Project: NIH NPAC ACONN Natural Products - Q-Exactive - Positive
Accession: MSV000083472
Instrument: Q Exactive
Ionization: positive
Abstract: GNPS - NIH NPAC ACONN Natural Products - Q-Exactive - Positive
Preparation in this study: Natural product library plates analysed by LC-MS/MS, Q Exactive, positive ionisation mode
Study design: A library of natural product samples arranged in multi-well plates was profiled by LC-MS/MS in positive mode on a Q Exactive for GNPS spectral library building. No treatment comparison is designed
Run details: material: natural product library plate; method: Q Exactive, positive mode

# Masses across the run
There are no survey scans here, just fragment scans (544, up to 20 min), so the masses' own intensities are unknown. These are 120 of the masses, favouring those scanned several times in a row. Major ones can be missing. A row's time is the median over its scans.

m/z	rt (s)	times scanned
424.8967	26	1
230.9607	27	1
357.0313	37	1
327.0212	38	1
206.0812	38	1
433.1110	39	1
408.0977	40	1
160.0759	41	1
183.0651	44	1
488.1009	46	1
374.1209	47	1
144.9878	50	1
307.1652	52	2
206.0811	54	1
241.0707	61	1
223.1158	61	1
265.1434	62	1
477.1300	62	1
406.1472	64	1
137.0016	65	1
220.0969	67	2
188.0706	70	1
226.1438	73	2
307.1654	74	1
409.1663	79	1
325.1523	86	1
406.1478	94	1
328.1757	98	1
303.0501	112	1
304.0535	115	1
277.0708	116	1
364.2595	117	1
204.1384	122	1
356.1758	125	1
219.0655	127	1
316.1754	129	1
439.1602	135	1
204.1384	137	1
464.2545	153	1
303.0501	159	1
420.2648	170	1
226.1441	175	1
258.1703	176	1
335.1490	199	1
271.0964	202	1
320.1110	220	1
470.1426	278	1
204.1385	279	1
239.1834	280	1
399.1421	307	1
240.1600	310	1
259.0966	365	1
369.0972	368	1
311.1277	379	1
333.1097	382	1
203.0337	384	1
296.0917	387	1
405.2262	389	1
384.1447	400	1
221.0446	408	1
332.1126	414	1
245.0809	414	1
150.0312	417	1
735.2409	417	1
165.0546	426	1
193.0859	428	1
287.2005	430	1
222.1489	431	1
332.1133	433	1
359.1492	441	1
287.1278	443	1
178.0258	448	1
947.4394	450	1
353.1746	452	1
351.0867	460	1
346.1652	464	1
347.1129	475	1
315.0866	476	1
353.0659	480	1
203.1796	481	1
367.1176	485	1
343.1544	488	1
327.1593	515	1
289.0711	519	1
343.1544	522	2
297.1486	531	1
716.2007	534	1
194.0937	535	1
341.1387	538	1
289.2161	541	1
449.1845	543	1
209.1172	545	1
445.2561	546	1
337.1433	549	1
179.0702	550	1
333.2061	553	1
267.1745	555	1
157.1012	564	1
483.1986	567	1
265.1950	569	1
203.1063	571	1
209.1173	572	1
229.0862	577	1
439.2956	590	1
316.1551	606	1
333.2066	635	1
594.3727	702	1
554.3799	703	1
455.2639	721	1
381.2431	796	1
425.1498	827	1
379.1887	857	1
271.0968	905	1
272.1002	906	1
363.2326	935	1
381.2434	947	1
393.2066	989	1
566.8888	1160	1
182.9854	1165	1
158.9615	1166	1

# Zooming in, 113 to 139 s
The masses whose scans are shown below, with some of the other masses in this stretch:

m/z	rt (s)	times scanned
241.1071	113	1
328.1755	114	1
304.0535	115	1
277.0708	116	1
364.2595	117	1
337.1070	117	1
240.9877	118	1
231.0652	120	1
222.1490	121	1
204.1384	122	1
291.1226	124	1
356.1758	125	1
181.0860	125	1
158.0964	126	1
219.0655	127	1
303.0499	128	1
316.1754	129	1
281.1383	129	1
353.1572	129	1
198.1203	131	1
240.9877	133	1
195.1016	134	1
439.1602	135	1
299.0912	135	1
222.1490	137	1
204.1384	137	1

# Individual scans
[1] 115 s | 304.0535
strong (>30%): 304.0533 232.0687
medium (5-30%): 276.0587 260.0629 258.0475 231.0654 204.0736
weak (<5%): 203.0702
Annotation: Ion formula C15H11O7+; adduct and structure open. What was isolated is the M+1 isotope of that ion.

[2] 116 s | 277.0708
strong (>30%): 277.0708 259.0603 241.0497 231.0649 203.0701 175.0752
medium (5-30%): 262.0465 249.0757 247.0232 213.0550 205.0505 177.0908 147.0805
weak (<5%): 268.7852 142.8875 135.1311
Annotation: Ion C14H13O6+, likely [M+H]+ of C14H12O6; structure open.
Peak assignments:
- 147.0805: C10H11O+
- 175.0752: C11H11O2+
- 177.0908: C11H13O2+
- 203.0701: C12H11O3+
- 205.0505: C11H9O4+
- 213.0550: C13H9O3+
- 231.0649: C13H11O4+
- 241.0497: C14H9O4+
- 247.0232: C12H7O6+
- 249.0757: C13H13O5+
- 259.0603: C14H11O5+
- 262.0465: C13H10O6+•
- 277.0708: C14H13O6+ precursor

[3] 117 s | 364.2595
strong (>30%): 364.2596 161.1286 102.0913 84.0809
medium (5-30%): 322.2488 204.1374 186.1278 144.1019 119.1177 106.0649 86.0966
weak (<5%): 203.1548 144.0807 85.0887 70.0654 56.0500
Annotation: Best ion formula, uncertain: C20H34N3O3+.
Peak assignments:
- 84.0809: C5H10N+
- 86.0966: C5H12N+
- 102.0913: C5H12NO+
- 106.0649: C7H8N+
- 119.1177: C5H15N2O+
- 144.1019: C7H14NO2+
- 161.1286: C7H17N2O2+
- 186.1278: C13H16N+
- 204.1374: C13H18NO+
- 322.2488: C18H32N3O2+
- 364.2596: C20H34N3O3+ precursor

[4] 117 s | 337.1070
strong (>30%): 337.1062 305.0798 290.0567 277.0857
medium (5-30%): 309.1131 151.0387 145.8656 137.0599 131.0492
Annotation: Ion formula C20H17O5+; adduct and structure open.
Peak assignments:
- 131.0492: C9H7O+
- 137.0599: C8H9O2+
- 151.0387: C8H7O3+
- 277.0857: C18H13O3+
- 290.0567: C18H10O4+•
- 305.0798: C19H13O4+
- 309.1131: C19H17O4+
- 337.1062: C20H17O5+ precursor

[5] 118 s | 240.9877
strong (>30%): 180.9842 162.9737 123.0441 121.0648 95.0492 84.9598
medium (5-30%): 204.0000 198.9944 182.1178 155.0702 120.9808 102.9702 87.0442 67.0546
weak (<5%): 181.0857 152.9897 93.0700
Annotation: Best ion formula, uncertain: C7H7FN2NaOS2+.
Peak assignments:
- 67.0546: C5H7+
- 95.0492: C6H7O+
- 180.9842: C5H3FN2NaOS+

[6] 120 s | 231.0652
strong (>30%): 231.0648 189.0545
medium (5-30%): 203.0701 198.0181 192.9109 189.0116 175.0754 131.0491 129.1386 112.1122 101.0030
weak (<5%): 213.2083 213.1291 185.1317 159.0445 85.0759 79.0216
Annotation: Precursor loses CO to 203.0701, C2H2O to 189.0545.

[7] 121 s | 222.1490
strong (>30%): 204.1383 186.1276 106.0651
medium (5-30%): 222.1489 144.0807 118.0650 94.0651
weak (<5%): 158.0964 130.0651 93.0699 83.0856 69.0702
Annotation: Ion formula C13H20NO2+; adduct and structure open.
Peak assignments:
- 94.0651: C6H8N+
- 106.0651: C7H8N+
- 118.0650: C8H8N+
- 144.0807: C10H10N+
- 186.1276: C13H16N+
- 204.1383: C13H18NO+
- 222.1489: C13H20NO2+ precursor

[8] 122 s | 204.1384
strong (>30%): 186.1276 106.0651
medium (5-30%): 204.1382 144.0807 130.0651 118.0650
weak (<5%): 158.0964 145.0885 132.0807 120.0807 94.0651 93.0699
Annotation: Ion formula C13H18NO+; adduct and structure open.
Peak assignments:
- 93.0699: C7H9+
- 106.0651: C7H8N+
- 118.0650: C8H8N+
- 130.0651: C9H8N+
- 144.0807: C10H10N+
- 186.1276: C13H16N+
- 204.1382: C13H18NO+ precursor

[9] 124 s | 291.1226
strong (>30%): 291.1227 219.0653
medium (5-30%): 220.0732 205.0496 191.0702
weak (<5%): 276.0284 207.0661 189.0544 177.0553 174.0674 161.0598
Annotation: Ion C16H19O5+, likely [M+H]+ of C16H18O5; structure open. Likely class: Coumarins and derivatives.
Peak assignments:
- 161.0598: C10H9O2+
- 189.0544: C11H9O3+
- 191.0702: C11H11O3+
- 205.0496: C11H9O4+
- 219.0653: C12H11O4+
- 220.0732: C12H12O4+•
- 291.1227: C16H19O5+ precursor
Candidates for C16H18O5 [M+H]+, with the chance of each:
- Toddanol, C=C(C)C(O)Cc1c(OC)cc2oc(=O)ccc2c1OC: 10%
- something else: 90%

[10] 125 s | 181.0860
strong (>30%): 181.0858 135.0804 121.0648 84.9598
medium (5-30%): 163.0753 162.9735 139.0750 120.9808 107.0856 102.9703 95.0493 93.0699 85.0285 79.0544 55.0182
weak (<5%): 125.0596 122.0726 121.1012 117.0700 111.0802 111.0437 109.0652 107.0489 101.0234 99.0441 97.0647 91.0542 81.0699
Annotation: Ion formula C10H13O3+; adduct and structure open.
Peak assignments:
- 55.0182: C3H3O+
- 79.0544: C6H7+
- 85.0285: C4H5O2+
- 91.0542: C7H7+
- 93.0699: C7H9+
- 95.0493: C6H7O+
- 107.0856: C8H11+
- 117.0700: C9H9+
- 121.0648: C8H9O+
- 135.0804: C9H11O+
- 139.0750: C8H11O2+
- 163.0753: C10H11O2+
- 181.0858: C10H13O3+ precursor

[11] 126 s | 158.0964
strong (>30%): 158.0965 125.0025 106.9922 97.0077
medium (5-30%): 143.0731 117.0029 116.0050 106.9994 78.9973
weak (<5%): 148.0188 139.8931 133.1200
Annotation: Best ion formula, uncertain: C11H12N+. This spectrum alone may not be enough to confirm it. Much of the strong signal is not assigned to this ion.

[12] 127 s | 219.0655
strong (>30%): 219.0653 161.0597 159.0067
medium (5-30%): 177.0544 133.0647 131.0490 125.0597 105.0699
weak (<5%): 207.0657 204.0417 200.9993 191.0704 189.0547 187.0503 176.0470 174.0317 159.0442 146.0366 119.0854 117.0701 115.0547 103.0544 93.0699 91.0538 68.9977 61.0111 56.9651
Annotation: Ion formula C12H11O4+; adduct and structure open.
Peak assignments:
- 103.0544: C8H7+
- 105.0699: C8H9+
- 131.0490: C9H7O+
- 133.0647: C9H9O+
- 159.0442: C10H7O2+
- 161.0597: C10H9O2+
- 177.0544: C10H9O3+
- 189.0547: C11H9O3+
- 191.0704: C11H11O3+
- 219.0653: C12H11O4+ precursor

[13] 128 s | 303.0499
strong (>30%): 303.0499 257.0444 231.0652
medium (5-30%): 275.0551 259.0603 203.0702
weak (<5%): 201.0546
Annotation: Ion formula C15H11O7+; adduct and structure open.
Peak assignments:
- 203.0702: C12H11O3+
- 231.0652: C13H11O4+
- 257.0444: C14H9O5+
- 259.0603: C14H11O5+
- 275.0551: C14H11O6+
- 303.0499: C15H11O7+ precursor

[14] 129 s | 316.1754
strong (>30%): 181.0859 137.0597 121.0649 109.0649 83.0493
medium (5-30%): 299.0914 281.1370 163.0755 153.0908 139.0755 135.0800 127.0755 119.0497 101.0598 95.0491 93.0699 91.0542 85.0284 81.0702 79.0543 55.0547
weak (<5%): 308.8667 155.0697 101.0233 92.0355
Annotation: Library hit: [2-[(E)-3,4-dihydroxypent-1-enyl]-6-oxooxan-3-yl] (E)-2-methylbut-2-enoate; C15H22O6; [M+NH4]+; CC=C(C)C(=O)OC1CCC(=O)OC1C=CC(O)C(C)O. Belongs to Organoheterocyclic compounds / Lactones.
Peak assignments:
- 55.0547: C4H7+ (*C(C)=CC)
- 79.0543: C6H7+
- 81.0702: C6H9+
- 83.0493: C5H7O+ (*C(=O)C(C)=CC)
- 91.0542: C7H7+
- 93.0699: C7H9+
- 95.0491: C6H7O+
- 101.0598: C5H9O2+
- 109.0649: C7H9O+
- 119.0497: C8H7O+
- 121.0649: C8H9O+
- 135.0800: C9H11O+
- 137.0597: C8H9O2+
- 139.0755: C8H11O2+
- 153.0908: C9H13O2+
- 163.0755: C10H11O2+
- 181.0859: C10H13O3+

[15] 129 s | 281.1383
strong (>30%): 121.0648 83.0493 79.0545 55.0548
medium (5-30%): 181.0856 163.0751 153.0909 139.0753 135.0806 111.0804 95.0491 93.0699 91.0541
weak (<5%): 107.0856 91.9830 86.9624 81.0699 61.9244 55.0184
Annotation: Elutes with scan 14, and together they fit one molecule, C15H22O6, as [M+NH4]+ there and [M+H-H2O]+ here. The ion is then C15H21O5+.
Peak assignments:
- 55.0548: C4H7+
- 79.0545: C6H7+
- 81.0699: C6H9+
- 83.0493: C5H7O+
- 91.0541: C7H7+
- 93.0699: C7H9+
- 95.0491: C6H7O+
- 111.0804: C7H11O+
- 121.0648: C8H9O+
- 135.0806: C9H11O+
- 139.0753: C8H11O2+
- 153.0909: C9H13O2+
- 163.0751: C10H11O2+
- 181.0856: C10H13O3+

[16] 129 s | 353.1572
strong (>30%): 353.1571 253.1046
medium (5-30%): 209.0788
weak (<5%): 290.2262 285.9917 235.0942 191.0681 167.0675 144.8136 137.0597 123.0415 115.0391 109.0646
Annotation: Ion C16H26NaO7+, likely [M+Na]+ of C16H26O7; structure open.
Peak assignments:
- 123.0415: C5H8NaO2+
- 209.0788: C9H14NaO4+
- 253.1046: C11H18NaO5+
- 353.1571: C16H26NaO7+ precursor
Candidates for C16H26O7 [M+Na]+, with the chance of each:
- Diaporthester A, CC=C(C)C(=O)OC(CCC(=O)OC)C(O)C=CC(O)C(C)O: 30%
- CC=C(C)C(=O)OC(C=CC(O)C(C)O)C(O)CCC(=O)OC (in silico): 9%
- something else: 61%

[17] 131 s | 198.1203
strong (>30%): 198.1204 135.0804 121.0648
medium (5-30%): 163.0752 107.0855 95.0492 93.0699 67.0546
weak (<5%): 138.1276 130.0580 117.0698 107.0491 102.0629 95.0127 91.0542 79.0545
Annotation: No annotation.

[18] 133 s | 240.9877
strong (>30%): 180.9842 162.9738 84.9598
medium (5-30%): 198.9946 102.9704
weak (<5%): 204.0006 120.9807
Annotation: Reads as inorganic or metal-containing ion. A better scan would help confirm this.

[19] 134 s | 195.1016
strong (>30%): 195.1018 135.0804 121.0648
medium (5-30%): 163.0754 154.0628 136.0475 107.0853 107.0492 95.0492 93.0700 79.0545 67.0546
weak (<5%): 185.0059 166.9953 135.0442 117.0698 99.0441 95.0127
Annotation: Ion formula C11H15O3+; adduct and structure open.
Peak assignments:
- 67.0546: C5H7+
- 79.0545: C6H7+
- 93.0700: C7H9+
- 95.0492: C6H7O+
- 107.0492: C7H7O+
- 107.0853: C8H11+
- 121.0648: C8H9O+
- 135.0804: C9H11O+
- 163.0754: C10H11O2+
- 195.1018: C11H15O3+ precursor

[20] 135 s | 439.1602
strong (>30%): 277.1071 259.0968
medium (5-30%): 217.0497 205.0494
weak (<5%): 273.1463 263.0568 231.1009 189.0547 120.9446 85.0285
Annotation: Ion formula C21H27O10+; adduct and structure open.
Peak assignments:
- 205.0494: C11H9O4+
- 217.0497: C12H9O4+
- 231.1009: C14H15O3+
- 259.0968: C15H15O4+
- 277.1071: C15H17O5+

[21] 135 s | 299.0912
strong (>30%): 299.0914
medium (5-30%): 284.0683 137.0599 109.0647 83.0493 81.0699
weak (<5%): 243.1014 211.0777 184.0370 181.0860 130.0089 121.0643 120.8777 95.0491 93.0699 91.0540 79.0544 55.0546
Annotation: Ion C17H15O5+, likely [M+H]+ of C17H14O5; structure open. Likely class: Isoflavonoids.
Peak assignments:
- 55.0546: C4H7+
- 79.0544: C6H7+
- 81.0699: C6H9+
- 83.0493: C5H7O+
- 91.0540: C7H7+
- 93.0699: C7H9+
- 95.0491: C6H7O+
- 109.0647: C7H9O+
- 121.0643: C8H9O+
- 137.0599: C8H9O2+
- 184.0370: C8H8O5+•
- 243.1014: C15H15O3+
- 284.0683: C16H12O5+•
- 299.0914: C17H15O5+ precursor
Candidates for C17H14O5 [M+H]+, with the chance of each:
- COc1ccc(-c2coc3cc(OC)cc(O)c3c2=O)cc1: 25%
- Afrormosin, COc1ccc(-c2coc3cc(O)c(OC)cc3c2=O)cc1: 6%
- 8-O-methylretusin, COc1ccc(-c2coc3c(OC)c(O)ccc3c2=O)cc1: 5%
- Alfalone, COc1ccc(-c2coc3cc(OC)c(O)cc3c2=O)cc1: 4%
- something else: 60%

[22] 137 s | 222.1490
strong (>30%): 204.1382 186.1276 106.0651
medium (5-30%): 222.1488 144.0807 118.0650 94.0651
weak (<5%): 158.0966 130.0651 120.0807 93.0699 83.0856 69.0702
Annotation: Ion formula C13H20NO2+; adduct and structure open.
Peak assignments:
- 94.0651: C6H8N+
- 106.0651: C7H8N+
- 118.0650: C8H8N+
- 144.0807: C10H10N+
- 186.1276: C13H16N+
- 204.1382: C13H18NO+
- 222.1488: C13H20NO2+ precursor

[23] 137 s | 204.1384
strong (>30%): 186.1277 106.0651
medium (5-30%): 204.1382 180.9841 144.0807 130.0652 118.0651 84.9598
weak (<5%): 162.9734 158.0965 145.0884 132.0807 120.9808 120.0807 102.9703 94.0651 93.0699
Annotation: Ion formula C13H18NO+; adduct and structure open.
Peak assignments:
- 106.0651: C7H8N+
- 118.0651: C8H8N+
- 130.0652: C9H8N+
- 144.0807: C10H10N+
- 186.1277: C13H16N+
- 204.1382: C13H18NO+ precursor

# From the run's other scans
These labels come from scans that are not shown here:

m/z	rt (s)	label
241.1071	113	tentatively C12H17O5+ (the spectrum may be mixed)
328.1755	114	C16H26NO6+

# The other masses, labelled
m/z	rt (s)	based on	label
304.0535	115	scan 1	perhaps an isotope peak of C15H11O7+
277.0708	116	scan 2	probably C14H12O6 [M+H]+
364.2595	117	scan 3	tentatively C20H34N3O3+
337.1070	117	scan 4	C20H17O5+
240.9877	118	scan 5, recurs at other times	tentatively C7H7FN2NaOS2+ (perhaps background, or a peak's tail)
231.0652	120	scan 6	unknown
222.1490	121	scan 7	C13H20NO2+
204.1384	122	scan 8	C13H18NO+
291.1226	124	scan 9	probably C16H18O5 [M+H]+
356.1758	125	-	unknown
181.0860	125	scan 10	C10H13O3+
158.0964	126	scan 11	tentatively C11H12N+ (the spectrum may be mixed)
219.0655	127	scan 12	C12H11O4+
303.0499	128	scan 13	C15H11O7+
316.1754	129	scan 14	putatively [2-[(E)-3,4-dihydroxypent-1-enyl]-6-oxooxan-3-yl] (E)-2-methylbut-2-enoate, C15H22O6 [M+NH4]+
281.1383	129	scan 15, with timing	probably [M+H-H2O]+ of the molecule that gives 316.1754 (C15H22O6)
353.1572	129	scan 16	probably C16H26O7 [M+Na]+
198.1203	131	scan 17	unknown
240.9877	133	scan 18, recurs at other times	probably an inorganic or metal-containing ion (perhaps background, or a peak's tail)
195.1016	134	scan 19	C11H15O3+
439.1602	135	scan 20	C21H27O10+
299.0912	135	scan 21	probably C17H14O5 [M+H]+
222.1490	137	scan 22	C13H20NO2+
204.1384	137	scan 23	C13H18NO+

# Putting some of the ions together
- At 129 s, 2 masses probably come from one molecule, putatively [2-[(E)-3,4-dihydroxypent-1-enyl]-6-oxooxan-3-yl] (E)-2-methylbut-2-enoate (C15H22O6): 316.1754 [M+NH4]+ and 281.1383 [M+H-H2O]+.